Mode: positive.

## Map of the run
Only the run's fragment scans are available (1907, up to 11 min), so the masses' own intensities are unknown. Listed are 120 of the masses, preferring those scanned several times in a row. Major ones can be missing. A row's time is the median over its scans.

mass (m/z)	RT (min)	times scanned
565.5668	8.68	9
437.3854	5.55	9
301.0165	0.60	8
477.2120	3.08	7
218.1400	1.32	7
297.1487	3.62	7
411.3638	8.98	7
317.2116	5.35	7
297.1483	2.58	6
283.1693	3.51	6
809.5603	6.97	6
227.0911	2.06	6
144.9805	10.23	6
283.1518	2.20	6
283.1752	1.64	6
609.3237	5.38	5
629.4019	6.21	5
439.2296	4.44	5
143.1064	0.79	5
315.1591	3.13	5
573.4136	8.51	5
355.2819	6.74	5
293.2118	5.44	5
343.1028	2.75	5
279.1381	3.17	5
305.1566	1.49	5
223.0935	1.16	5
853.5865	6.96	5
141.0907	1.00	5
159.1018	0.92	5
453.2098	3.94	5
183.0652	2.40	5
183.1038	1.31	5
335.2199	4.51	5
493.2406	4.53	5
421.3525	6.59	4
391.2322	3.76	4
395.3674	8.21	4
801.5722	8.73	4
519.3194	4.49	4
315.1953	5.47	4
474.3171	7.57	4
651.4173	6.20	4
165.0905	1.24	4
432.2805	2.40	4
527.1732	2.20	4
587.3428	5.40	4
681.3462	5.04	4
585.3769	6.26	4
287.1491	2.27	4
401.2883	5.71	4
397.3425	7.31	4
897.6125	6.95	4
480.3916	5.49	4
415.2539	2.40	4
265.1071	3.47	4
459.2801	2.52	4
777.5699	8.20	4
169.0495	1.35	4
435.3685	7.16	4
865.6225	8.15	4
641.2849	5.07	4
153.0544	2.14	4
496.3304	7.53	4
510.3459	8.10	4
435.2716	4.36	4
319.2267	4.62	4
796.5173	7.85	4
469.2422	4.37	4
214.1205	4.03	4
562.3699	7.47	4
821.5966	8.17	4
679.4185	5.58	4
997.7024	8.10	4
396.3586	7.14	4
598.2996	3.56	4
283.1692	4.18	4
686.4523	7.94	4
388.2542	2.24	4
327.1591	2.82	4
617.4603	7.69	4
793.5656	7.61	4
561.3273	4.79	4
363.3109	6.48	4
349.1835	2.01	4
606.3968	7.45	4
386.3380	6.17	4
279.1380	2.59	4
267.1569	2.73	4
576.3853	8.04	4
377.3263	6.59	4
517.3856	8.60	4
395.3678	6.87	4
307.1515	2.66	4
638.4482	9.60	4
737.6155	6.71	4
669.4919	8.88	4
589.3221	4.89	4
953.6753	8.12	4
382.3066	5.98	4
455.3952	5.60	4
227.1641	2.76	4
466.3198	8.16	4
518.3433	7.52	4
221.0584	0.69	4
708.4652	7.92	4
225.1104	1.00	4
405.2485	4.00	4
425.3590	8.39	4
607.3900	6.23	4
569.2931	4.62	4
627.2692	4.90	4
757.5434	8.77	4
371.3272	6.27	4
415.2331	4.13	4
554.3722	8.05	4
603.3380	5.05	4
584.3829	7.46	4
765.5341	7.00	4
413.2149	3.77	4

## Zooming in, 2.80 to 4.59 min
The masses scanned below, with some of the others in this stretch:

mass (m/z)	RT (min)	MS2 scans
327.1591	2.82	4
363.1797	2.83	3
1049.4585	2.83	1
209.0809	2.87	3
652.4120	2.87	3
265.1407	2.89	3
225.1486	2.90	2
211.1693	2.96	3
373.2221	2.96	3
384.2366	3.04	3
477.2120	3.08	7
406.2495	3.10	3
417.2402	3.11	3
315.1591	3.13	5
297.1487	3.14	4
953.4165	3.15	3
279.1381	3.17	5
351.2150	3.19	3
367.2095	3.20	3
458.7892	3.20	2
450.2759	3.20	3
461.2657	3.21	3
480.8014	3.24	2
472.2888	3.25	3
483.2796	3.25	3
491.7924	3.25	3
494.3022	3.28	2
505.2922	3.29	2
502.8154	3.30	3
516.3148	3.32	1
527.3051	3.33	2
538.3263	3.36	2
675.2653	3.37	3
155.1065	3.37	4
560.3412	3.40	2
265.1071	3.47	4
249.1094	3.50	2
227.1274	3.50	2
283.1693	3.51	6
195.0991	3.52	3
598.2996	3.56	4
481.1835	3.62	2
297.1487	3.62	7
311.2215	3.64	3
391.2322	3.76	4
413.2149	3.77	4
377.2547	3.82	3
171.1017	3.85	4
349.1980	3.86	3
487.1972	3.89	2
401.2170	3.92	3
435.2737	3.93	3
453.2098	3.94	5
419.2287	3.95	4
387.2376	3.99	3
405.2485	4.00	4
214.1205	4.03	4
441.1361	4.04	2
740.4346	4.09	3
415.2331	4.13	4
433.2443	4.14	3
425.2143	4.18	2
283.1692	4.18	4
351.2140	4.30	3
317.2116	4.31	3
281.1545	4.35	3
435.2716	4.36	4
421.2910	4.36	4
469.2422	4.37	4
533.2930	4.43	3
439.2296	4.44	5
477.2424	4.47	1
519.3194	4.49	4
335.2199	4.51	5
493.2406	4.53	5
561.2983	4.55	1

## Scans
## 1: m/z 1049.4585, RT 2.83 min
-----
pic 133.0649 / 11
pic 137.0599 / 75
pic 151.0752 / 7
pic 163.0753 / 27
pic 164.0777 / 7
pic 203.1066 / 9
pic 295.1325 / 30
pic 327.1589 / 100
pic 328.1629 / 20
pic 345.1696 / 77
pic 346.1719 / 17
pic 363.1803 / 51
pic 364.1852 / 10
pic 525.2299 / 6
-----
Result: Ion formula probably C52H73O22+. Estimated probability 0.89.
Peak assignments: m/z 133.0649 C9H9O+; m/z 137.0599 C8H9O2+; m/z 151.0752 C9H11O2+; m/z 163.0753 C10H11O2+; m/z 203.1066 C13H15O2+; m/z 295.1325 C19H19O3+; m/z 327.1589 C20H23O4+; m/z 345.1696 C20H25O5+; m/z 363.1803 C20H27O6+

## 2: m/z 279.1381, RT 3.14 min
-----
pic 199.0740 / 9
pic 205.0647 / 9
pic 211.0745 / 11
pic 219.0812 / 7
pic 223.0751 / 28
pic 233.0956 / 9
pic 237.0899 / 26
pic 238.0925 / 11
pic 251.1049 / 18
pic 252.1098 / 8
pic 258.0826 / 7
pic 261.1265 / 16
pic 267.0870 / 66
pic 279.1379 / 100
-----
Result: Likely formula C19H18O2 ([M+H]+, ion C19H19O2+).

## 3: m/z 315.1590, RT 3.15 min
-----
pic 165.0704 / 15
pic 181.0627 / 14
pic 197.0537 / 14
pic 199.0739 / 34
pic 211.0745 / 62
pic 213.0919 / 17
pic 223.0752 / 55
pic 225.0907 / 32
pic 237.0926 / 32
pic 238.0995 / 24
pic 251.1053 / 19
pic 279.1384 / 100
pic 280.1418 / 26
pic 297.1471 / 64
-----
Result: Likely formula C19H22O4 ([M+H]+, ion C19H23O4+). This scan alone may not settle the call. Estimated probability 0.76.
Peak assignments: m/z 165.0704 C13H9+ loss of C6H14O4; m/z 211.0745 C14H11O2+ loss of C5H12O2; m/z 225.0907 C15H13O2+ loss of C4H10O2; m/z 238.0995 C16H14O2+•; m/z 251.1053 C17H15O2+; m/z 279.1384 C19H19O2+ loss of 2 H2O; m/z 297.1471 C19H21O3+ loss of H2O

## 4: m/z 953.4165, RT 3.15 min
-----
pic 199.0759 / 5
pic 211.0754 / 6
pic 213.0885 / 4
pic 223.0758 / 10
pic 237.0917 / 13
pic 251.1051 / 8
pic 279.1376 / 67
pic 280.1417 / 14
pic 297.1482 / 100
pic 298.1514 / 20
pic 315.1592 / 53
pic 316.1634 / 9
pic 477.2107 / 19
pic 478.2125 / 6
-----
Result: Ion formula probably C50H65O18+. Estimated probability 0.88.
Chance of each structure for C25H32O9 [2M+H]+: OCC1OC(OC2CCc3ccc(O)c(c3)-c3cc(ccc3O)CCC(O)C2)C(O)C(O)C1O: 24%; not listed: 76%
Peak assignments: m/z 199.0759 C13H11O2+; m/z 211.0754 C14H11O2+; m/z 223.0758 C15H11O2+; m/z 237.0917 C16H13O2+; m/z 251.1051 C17H15O2+; m/z 279.1376 C19H19O2+; m/z 297.1482 C19H21O3+; m/z 315.1592 C19H23O4+; m/z 477.2107 C25H33O9+

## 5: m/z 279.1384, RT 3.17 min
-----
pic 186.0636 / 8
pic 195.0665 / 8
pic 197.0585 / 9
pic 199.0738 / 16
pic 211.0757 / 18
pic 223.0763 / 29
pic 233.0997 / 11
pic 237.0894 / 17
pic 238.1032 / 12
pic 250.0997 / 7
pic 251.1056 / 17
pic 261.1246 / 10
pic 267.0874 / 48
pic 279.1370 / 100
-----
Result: Appears at about the same time as scan 3, and the two masses fit one molecule, C19H22O4, as [M+H]+ there and [M+H-2H2O]+ here. The ion is then C19H19O2+.

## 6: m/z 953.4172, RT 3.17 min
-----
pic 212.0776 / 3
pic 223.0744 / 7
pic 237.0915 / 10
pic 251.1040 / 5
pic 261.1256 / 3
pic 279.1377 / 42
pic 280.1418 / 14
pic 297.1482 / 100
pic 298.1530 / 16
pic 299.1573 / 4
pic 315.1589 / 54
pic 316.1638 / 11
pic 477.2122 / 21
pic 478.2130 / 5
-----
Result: Ion formula probably C50H65O18+. Estimated probability 0.88.
Chance of each structure for C25H32O9 [2M+H]+: OCC1OC(OC2CCc3ccc(O)c(c3)-c3cc(ccc3O)CCC(O)C2)C(O)C(O)C1O: 24%; not listed: 76%
Peak assignments: m/z 223.0744 C15H11O2+; m/z 237.0915 C16H13O2+; m/z 279.1377 C19H19O2+; m/z 297.1482 C19H21O3+; m/z 315.1589 C19H23O4+; m/z 477.2122 C25H33O9+

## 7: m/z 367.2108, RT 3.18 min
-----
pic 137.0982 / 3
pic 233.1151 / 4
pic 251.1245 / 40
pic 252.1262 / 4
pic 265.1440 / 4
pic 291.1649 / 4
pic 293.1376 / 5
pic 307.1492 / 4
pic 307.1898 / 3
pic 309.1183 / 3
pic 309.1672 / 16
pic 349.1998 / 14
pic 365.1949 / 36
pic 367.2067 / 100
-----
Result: Neutral losses: H2O to 349.1998.

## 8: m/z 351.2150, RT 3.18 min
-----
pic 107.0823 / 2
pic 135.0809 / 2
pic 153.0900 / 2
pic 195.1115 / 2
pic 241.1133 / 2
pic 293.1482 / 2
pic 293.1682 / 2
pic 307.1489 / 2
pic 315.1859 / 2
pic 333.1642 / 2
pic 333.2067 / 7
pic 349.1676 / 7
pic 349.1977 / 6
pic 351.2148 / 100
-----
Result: Low-mass fragments fit 135.0809 C9H11O+.

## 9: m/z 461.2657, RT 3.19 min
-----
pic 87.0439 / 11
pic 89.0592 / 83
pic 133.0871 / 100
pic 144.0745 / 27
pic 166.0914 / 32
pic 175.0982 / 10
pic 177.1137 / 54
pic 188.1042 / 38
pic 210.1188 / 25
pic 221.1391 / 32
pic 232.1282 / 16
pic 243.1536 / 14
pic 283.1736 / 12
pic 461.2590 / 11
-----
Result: Low-mass fragments fit 89.0592 C4H9O2+, 87.0439 C4H7O2+.

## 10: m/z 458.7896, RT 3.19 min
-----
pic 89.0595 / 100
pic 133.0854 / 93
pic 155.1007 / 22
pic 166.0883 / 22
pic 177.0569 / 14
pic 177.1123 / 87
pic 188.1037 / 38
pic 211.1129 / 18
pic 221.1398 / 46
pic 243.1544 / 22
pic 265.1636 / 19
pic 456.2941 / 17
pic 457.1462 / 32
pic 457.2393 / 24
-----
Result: Low-mass fragments fit 89.0595 C4H9O2+.

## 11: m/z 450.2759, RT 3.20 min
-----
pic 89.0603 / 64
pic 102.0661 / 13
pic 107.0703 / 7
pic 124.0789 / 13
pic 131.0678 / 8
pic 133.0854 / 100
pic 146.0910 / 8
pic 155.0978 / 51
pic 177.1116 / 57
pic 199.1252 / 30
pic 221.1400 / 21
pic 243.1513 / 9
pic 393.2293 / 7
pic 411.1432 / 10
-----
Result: Low-mass fragments fit 107.0703 C4H11O3+, 102.0661 C3H8N3O+, 89.0603 C4H9O2+.

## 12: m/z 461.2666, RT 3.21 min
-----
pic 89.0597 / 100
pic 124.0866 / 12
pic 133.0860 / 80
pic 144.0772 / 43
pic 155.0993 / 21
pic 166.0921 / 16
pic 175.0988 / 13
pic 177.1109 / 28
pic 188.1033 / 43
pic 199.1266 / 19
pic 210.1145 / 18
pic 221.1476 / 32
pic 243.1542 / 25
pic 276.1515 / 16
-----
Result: Low-mass fragments fit 133.0860 C6H13O3+, 124.0866 C6H10N3+, 89.0597 C4H9O2+.

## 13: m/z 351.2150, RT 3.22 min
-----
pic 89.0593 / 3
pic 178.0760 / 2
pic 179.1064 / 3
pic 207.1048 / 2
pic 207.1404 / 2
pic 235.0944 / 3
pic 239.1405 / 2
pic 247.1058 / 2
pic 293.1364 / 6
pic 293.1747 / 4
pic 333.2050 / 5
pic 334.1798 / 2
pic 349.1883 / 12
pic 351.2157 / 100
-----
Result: Ion formula probably C20H31O5+. This scan alone may not settle the call.

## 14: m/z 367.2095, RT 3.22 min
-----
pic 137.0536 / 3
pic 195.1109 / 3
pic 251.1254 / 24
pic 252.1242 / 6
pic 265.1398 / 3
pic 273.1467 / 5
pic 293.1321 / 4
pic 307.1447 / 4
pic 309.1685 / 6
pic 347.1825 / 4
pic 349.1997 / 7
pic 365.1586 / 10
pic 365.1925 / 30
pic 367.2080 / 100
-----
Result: Ion formula probably C18H32NaO6+.

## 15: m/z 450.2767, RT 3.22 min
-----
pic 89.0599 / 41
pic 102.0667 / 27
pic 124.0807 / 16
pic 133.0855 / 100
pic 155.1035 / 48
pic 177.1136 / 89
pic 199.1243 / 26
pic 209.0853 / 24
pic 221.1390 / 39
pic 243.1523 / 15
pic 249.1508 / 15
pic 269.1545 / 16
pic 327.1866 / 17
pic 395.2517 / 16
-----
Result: Low-mass fragments fit 133.0855 C6H13O3+, 89.0599 C4H9O2+.

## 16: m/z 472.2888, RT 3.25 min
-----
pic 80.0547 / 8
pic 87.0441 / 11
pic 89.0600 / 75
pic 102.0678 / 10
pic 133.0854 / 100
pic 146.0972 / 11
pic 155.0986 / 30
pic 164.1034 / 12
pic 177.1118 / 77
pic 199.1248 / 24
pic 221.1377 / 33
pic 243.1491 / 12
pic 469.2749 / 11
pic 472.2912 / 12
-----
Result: Ion formula probably C24H42NO8+. This scan alone may not settle the call. Estimated probability 0.73.
Peak assignments: m/z 87.0441 C4H7O2+; m/z 89.0600 C4H9O2+; m/z 133.0854 C6H13O3+; m/z 177.1118 C8H17O4+; m/z 221.1377 C10H21O5+; m/z 472.2912 C24H42NO8+ precursor

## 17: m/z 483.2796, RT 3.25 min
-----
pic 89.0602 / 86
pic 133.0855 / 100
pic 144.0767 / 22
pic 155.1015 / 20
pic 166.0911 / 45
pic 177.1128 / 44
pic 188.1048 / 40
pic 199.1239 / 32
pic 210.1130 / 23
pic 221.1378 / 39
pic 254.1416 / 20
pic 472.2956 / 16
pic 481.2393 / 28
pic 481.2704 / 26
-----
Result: Low-mass fragments fit 144.0767 C5H10N3O2+, 89.0602 C4H9O2+.

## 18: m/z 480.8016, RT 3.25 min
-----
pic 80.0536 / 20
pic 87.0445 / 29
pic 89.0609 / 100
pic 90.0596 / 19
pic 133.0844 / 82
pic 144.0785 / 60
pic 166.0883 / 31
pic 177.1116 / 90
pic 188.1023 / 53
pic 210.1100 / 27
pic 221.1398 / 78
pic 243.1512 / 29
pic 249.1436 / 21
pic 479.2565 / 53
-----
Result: Low-mass fragments fit 87.0445 C4H7O2+.

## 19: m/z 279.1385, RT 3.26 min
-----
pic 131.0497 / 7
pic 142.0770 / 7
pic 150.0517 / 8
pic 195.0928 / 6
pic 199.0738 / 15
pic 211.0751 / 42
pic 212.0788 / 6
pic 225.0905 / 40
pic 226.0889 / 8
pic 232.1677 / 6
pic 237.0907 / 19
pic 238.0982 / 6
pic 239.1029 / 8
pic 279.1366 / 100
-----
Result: Appears at about the same time as scan 3, and the two masses fit one molecule, C19H22O4, as [M+H]+ there and [M+H-2H2O]+ here. So this ion is probably C19H19O2+.
Peak assignments: m/z 131.0497 C9H7O+ loss of C10H12O; m/z 142.0770 C11H10+•; m/z 211.0751 C14H11O2+ loss of C5H8; m/z 225.0905 C15H13O2+ loss of C4H6; m/z 237.0907 C16H13O2+ loss of C3H6; m/z 238.0982 C16H14O2+•; m/z 279.1366 C19H19O2+ precursor

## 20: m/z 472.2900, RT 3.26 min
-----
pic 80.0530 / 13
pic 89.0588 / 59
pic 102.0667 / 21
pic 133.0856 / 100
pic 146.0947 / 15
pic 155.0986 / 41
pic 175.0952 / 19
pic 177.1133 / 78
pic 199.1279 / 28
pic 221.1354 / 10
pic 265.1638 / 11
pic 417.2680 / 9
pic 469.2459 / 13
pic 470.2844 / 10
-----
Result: Ion formula probably C24H42NO8+. This scan alone may not settle the call. Estimated probability 0.78.
Peak assignments: m/z 89.0588 C4H9O2+; m/z 133.0856 C6H13O3+; m/z 175.0952 C8H15O4+; m/z 265.1638 C12H25O6+

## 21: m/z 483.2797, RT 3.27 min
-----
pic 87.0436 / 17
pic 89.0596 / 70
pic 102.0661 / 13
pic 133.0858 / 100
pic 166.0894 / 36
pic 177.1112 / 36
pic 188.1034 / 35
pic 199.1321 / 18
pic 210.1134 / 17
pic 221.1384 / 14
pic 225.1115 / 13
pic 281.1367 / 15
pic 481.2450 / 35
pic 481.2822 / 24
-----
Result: Low-mass fragments fit 133.0858 C6H13O3+, 102.0661 C3H8N3O+, 89.0596 C4H9O2+, 87.0436 C4H7O2+.

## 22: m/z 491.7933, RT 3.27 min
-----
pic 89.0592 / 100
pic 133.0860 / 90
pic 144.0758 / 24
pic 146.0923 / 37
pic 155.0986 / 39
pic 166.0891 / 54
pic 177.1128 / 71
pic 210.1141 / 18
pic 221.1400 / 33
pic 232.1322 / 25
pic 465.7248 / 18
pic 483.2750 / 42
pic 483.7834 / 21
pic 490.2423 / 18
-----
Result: Low-mass fragments fit 146.0923 C5H12N3O2+, 144.0758 C5H10N3O2+, 133.0860 C6H13O3+, 89.0592 C4H9O2+.

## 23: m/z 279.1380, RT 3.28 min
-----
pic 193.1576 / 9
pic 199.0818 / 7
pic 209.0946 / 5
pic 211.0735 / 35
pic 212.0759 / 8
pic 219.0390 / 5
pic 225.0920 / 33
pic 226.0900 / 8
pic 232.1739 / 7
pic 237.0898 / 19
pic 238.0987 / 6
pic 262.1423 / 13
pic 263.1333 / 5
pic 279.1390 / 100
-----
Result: Comes out with scan 3, and together they fit one molecule, C19H22O4, as [M+H]+ there and [M+H-2H2O]+ here. So this ion is probably C19H19O2+.

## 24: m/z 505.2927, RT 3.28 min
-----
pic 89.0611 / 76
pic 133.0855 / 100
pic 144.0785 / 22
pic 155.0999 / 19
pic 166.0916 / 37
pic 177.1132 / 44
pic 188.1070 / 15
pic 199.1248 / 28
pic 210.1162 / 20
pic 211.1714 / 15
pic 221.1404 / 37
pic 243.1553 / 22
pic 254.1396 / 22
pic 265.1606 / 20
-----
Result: Low-mass fragments fit 133.0855 C6H13O3+.

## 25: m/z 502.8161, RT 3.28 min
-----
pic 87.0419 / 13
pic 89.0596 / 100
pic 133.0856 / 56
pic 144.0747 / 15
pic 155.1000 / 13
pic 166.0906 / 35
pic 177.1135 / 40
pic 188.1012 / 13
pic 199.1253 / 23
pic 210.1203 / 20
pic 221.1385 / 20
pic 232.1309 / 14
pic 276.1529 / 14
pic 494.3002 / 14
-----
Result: Low-mass fragments fit 133.0856 C6H13O3+, 89.0596 C4H9O2+.

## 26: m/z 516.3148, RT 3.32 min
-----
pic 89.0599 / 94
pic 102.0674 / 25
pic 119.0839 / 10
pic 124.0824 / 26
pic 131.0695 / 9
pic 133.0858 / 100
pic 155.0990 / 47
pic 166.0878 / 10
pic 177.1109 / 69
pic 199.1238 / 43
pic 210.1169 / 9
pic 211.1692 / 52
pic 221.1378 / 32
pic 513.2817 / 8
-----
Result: Ion formula probably C26H46NO9+. This scan alone may not settle the call. Estimated probability 0.74.
Peak assignments: m/z 89.0599 C4H9O2+; m/z 131.0695 C6H11O3+; m/z 133.0858 C6H13O3+; m/z 177.1109 C8H17O4+; m/z 211.1692 C13H23O2+; m/z 221.1378 C10H21O5+

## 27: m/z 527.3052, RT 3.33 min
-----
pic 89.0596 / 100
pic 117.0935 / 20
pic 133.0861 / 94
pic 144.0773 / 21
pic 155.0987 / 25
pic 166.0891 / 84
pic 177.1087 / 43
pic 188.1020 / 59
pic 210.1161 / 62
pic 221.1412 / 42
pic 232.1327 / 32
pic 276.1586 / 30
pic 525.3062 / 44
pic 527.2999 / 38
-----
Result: Ion formula probably C24H47O12+. This scan alone may not settle the call. Much of the strong signal is not assigned to this ion.

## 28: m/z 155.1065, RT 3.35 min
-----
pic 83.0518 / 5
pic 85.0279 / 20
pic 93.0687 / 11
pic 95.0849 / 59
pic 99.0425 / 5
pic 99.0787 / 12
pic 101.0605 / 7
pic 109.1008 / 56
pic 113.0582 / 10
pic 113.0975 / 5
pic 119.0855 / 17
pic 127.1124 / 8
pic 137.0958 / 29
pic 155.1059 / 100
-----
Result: Likely formula C9H14O2 ([M+H]+, ion C9H15O2+). This scan alone may not settle the call. Estimated probability 0.89.
Chance of each structure for C9H14O2 [M+H]+: 5-pent-1-enyloxolan-2-one, CCCC=CC1CCC(=O)O1: 14%; 5-(3-methylbut-1-enyl)oxolan-2-one, CC(C)C=CC1CCC(=O)O1: 3%; not listed: 83%
Peak assignments: m/z 85.0279 C4H5O2+ loss of C5H10; m/z 93.0687 C7H9+ loss of C2H6O2; m/z 95.0849 C7H11+ loss of C2H4O2; m/z 101.0605 C5H9O2+ loss of C4H6; m/z 109.1008 C8H13+ loss of CH2O2; m/z 119.0855 C9H11+ loss of 2 H2O; m/z 127.1124 C8H15O+ loss of CO; m/z 137.0958 C9H13O+ loss of H2O; m/z 155.1059 C9H15O2+ precursor

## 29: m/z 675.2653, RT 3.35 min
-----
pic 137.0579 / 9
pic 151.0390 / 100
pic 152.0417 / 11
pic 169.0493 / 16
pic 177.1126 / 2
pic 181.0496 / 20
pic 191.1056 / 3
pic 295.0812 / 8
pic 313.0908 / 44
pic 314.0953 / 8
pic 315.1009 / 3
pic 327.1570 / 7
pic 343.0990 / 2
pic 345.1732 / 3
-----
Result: [M+H]+ of C34H42O14; a weak lead is COc1cc(CC(CO)C(CO)Cc2ccc(OC3OC(COC(=O)c4ccc(O)c(OC)c4)C(O)C(O)C3O)c(OC)c2)ccc1O or something close to it. Estimated probability 0.52.
Chance of each structure for C34H42O14 [M+H]+: COc1cc(CC(CO)C(CO)Cc2ccc(OC3OC(COC(=O)c4ccc(O)c(OC)c4)C(O)C(O)C3O)c(OC)c2)ccc1O: 41%; not listed: 59%
Peak assignments: m/z 151.0390 C8H7O3+; m/z 169.0493 C8H9O4+; m/z 181.0496 C9H9O4+; m/z 295.0812 C14H15O7+; m/z 313.0908 C14H17O8+; m/z 327.1570 C20H23O4+

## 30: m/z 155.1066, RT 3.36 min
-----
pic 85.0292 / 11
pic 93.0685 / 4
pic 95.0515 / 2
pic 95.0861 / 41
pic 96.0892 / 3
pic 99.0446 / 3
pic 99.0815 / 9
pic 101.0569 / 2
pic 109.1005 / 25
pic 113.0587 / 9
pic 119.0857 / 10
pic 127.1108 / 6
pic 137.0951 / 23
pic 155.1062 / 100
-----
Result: Likely formula C9H14O2 ([M+H]+, ion C9H15O2+). Estimated probability 0.90.
Chance of each structure for C9H14O2 [M+H]+: 5-pent-1-enyloxolan-2-one, CCCC=CC1CCC(=O)O1: 7%; 5-(3-methylbut-1-enyl)oxolan-2-one, CC(C)C=CC1CCC(=O)O1: 4%; not listed: 89%
Peak assignments: m/z 85.0292 C4H5O2+ loss of C5H10; m/z 95.0861 C7H11+ loss of C2H4O2; m/z 99.0446 C5H7O2+ loss of C4H8; m/z 109.1005 C8H13+ loss of CH2O2; m/z 113.0587 C6H9O2+ loss of C3H6; m/z 119.0857 C9H11+ loss of 2 H2O; m/z 127.1108 C8H15O+ loss of CO; m/z 137.0951 C9H13O+ loss of H2O; m/z 155.1062 C9H15O2+ precursor

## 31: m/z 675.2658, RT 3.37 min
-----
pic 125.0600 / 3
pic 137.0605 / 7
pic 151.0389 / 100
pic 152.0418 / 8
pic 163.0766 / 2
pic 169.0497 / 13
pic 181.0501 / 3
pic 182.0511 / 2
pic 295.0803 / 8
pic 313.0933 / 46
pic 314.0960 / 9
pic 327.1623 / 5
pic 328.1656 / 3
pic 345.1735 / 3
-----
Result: Ion formula probably C34H43O14+. This scan alone may not settle the call. Estimated probability 0.85.
Chance of each structure for C34H42O14 [M+H]+: COc1cc(CC(CO)C(CO)Cc2ccc(OC3OC(COC(=O)c4ccc(O)c(OC)c4)C(O)C(O)C3O)c(OC)c2)ccc1O: 15%; not listed: 85%
Peak assignments: m/z 151.0389 C8H7O3+; m/z 169.0497 C8H9O4+; m/z 295.0803 C14H15O7+

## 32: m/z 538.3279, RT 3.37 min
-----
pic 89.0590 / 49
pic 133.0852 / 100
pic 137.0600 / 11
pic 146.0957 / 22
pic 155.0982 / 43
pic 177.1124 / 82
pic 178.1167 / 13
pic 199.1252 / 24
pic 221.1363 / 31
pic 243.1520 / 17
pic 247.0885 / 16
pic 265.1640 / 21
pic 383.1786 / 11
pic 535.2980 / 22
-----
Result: Low-mass fragments fit 146.0957 C10H12N+, 137.0600 C8H9O2+, 89.0590 C4H9O2+.

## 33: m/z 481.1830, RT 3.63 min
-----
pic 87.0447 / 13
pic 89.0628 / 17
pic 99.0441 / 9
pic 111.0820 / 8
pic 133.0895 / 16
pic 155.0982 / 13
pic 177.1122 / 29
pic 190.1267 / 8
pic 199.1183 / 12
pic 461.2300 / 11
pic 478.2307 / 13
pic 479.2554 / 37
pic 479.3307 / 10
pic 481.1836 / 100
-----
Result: Low-mass fragments fit 99.0441 C5H7O2+.

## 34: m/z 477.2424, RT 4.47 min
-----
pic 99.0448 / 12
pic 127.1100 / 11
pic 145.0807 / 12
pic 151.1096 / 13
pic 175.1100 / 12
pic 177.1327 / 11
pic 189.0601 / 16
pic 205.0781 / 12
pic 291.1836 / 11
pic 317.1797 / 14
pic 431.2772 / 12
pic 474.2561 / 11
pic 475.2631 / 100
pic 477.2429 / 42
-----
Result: No annotation.

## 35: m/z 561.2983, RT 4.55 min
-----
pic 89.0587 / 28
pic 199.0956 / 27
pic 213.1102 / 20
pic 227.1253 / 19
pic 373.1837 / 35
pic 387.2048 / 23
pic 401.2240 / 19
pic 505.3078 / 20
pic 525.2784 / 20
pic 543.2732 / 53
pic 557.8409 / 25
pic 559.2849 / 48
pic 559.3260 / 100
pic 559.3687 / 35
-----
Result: No confident match or formula.

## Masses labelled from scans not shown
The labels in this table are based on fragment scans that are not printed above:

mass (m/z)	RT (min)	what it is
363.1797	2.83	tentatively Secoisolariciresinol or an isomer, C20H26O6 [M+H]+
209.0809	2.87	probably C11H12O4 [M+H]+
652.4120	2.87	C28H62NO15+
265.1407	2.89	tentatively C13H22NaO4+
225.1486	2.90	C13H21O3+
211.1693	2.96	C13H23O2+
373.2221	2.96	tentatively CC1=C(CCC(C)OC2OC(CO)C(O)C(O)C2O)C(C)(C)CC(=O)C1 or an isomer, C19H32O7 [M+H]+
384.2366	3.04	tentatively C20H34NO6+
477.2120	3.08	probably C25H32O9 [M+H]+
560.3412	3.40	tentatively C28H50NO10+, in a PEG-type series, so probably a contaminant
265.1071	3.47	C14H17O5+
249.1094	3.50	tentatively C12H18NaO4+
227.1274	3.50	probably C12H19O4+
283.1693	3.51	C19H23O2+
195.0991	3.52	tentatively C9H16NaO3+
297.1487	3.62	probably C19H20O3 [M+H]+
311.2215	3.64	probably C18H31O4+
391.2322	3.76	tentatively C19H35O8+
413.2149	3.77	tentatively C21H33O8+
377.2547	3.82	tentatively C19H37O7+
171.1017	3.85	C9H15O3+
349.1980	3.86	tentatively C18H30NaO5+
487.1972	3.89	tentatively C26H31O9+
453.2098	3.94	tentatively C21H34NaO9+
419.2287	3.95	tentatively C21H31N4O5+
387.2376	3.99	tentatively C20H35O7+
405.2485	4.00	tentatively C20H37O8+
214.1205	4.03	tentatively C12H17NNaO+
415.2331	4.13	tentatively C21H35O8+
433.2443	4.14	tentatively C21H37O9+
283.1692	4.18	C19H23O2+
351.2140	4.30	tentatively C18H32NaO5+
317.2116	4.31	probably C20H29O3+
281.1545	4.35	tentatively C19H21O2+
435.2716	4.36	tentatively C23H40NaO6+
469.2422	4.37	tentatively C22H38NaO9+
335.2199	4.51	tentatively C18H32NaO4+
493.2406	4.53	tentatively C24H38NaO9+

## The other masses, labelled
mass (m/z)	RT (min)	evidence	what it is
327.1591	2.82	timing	probably [M+H-2H2O]+ of the molecule that gives 363.1797 (tentatively Secoisolariciresinol or an isomer)
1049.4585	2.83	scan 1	tentatively C52H73O22+
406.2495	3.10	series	likely a PEG-type polymer or detergent, in a series with steps of C2H4O
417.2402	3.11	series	likely a PEG-type polymer or detergent, in a series with steps of C2H4O
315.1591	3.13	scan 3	probably C19H22O4 [M+H]+
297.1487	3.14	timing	probably [M+H-H2O]+ of the molecule that gives 315.1591 (C19H22O4)
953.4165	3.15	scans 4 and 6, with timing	probably [2M+H]+ of the molecule that gives 477.2120 (C25H32O9)
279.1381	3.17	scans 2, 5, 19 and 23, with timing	probably [M+H-2H2O]+ of the molecule that gives 315.1591 (C19H22O4)
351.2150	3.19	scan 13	tentatively C20H31O5+
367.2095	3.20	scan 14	tentatively C18H32NaO6+
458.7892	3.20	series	likely a PEG-type polymer or detergent, in a series with steps of C2H4O
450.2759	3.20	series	likely a PEG-type polymer or detergent, in a series with steps of C2H4O
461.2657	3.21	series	likely a PEG-type polymer or detergent, in a series with steps of C2H4O
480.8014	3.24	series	likely a PEG-type polymer or detergent, in a series with steps of C2H4O
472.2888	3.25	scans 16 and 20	tentatively C24H42NO8+, in a PEG-type series, so probably a contaminant
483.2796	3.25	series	likely a PEG-type polymer or detergent, in a series with steps of C2H4O
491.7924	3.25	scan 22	unknown
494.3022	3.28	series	likely a PEG-type polymer or detergent, in a series with steps of C2H4O
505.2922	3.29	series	likely a PEG-type polymer or detergent, in a series with steps of C2H4O
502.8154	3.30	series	likely a PEG-type polymer or detergent, in a series with steps of C2H4O
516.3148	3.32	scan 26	tentatively C26H46NO9+, in a PEG-type series, so probably a contaminant
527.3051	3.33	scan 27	tentatively C24H47O12+ (the spectrum may be mixed), in a PEG-type series, so probably a contaminant
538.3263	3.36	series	likely a PEG-type polymer or detergent, in a series with steps of C2H4O
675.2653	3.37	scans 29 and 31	tentatively COc1cc(CC(CO)C(CO)Cc2ccc(OC3OC(COC(=O)c4ccc(O)c(OC)c4)C(O)C(O)C3O)c(OC)c2)ccc1O or an isomer, C34H42O14 [M+H]+
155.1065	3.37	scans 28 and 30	probably C9H14O2 [M+H]+
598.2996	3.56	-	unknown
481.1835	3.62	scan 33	unknown
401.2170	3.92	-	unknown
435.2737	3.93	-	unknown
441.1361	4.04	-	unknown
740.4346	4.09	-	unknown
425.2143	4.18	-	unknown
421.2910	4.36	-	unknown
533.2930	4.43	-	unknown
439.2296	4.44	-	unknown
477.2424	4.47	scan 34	unknown
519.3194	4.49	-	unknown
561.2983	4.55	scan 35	unknown

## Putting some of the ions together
- At 2.83 min, 2 masses probably come from one molecule, tentatively Secoisolariciresinol or an isomer (C20H26O6): 363.1797 [M+H]+ and 327.1591 [M+H-2H2O]+.
- At 3.08 min, 2 masses probably come from one molecule, C25H32O9: 477.2120 [M+H]+ and 953.4165 [2M+H]+.
- At 3.13 min, 3 masses probably come from one molecule, C19H22O4: 315.1591 [M+H]+, 297.1487 [M+H-H2O]+ and 279.1381 [M+H-2H2O]+.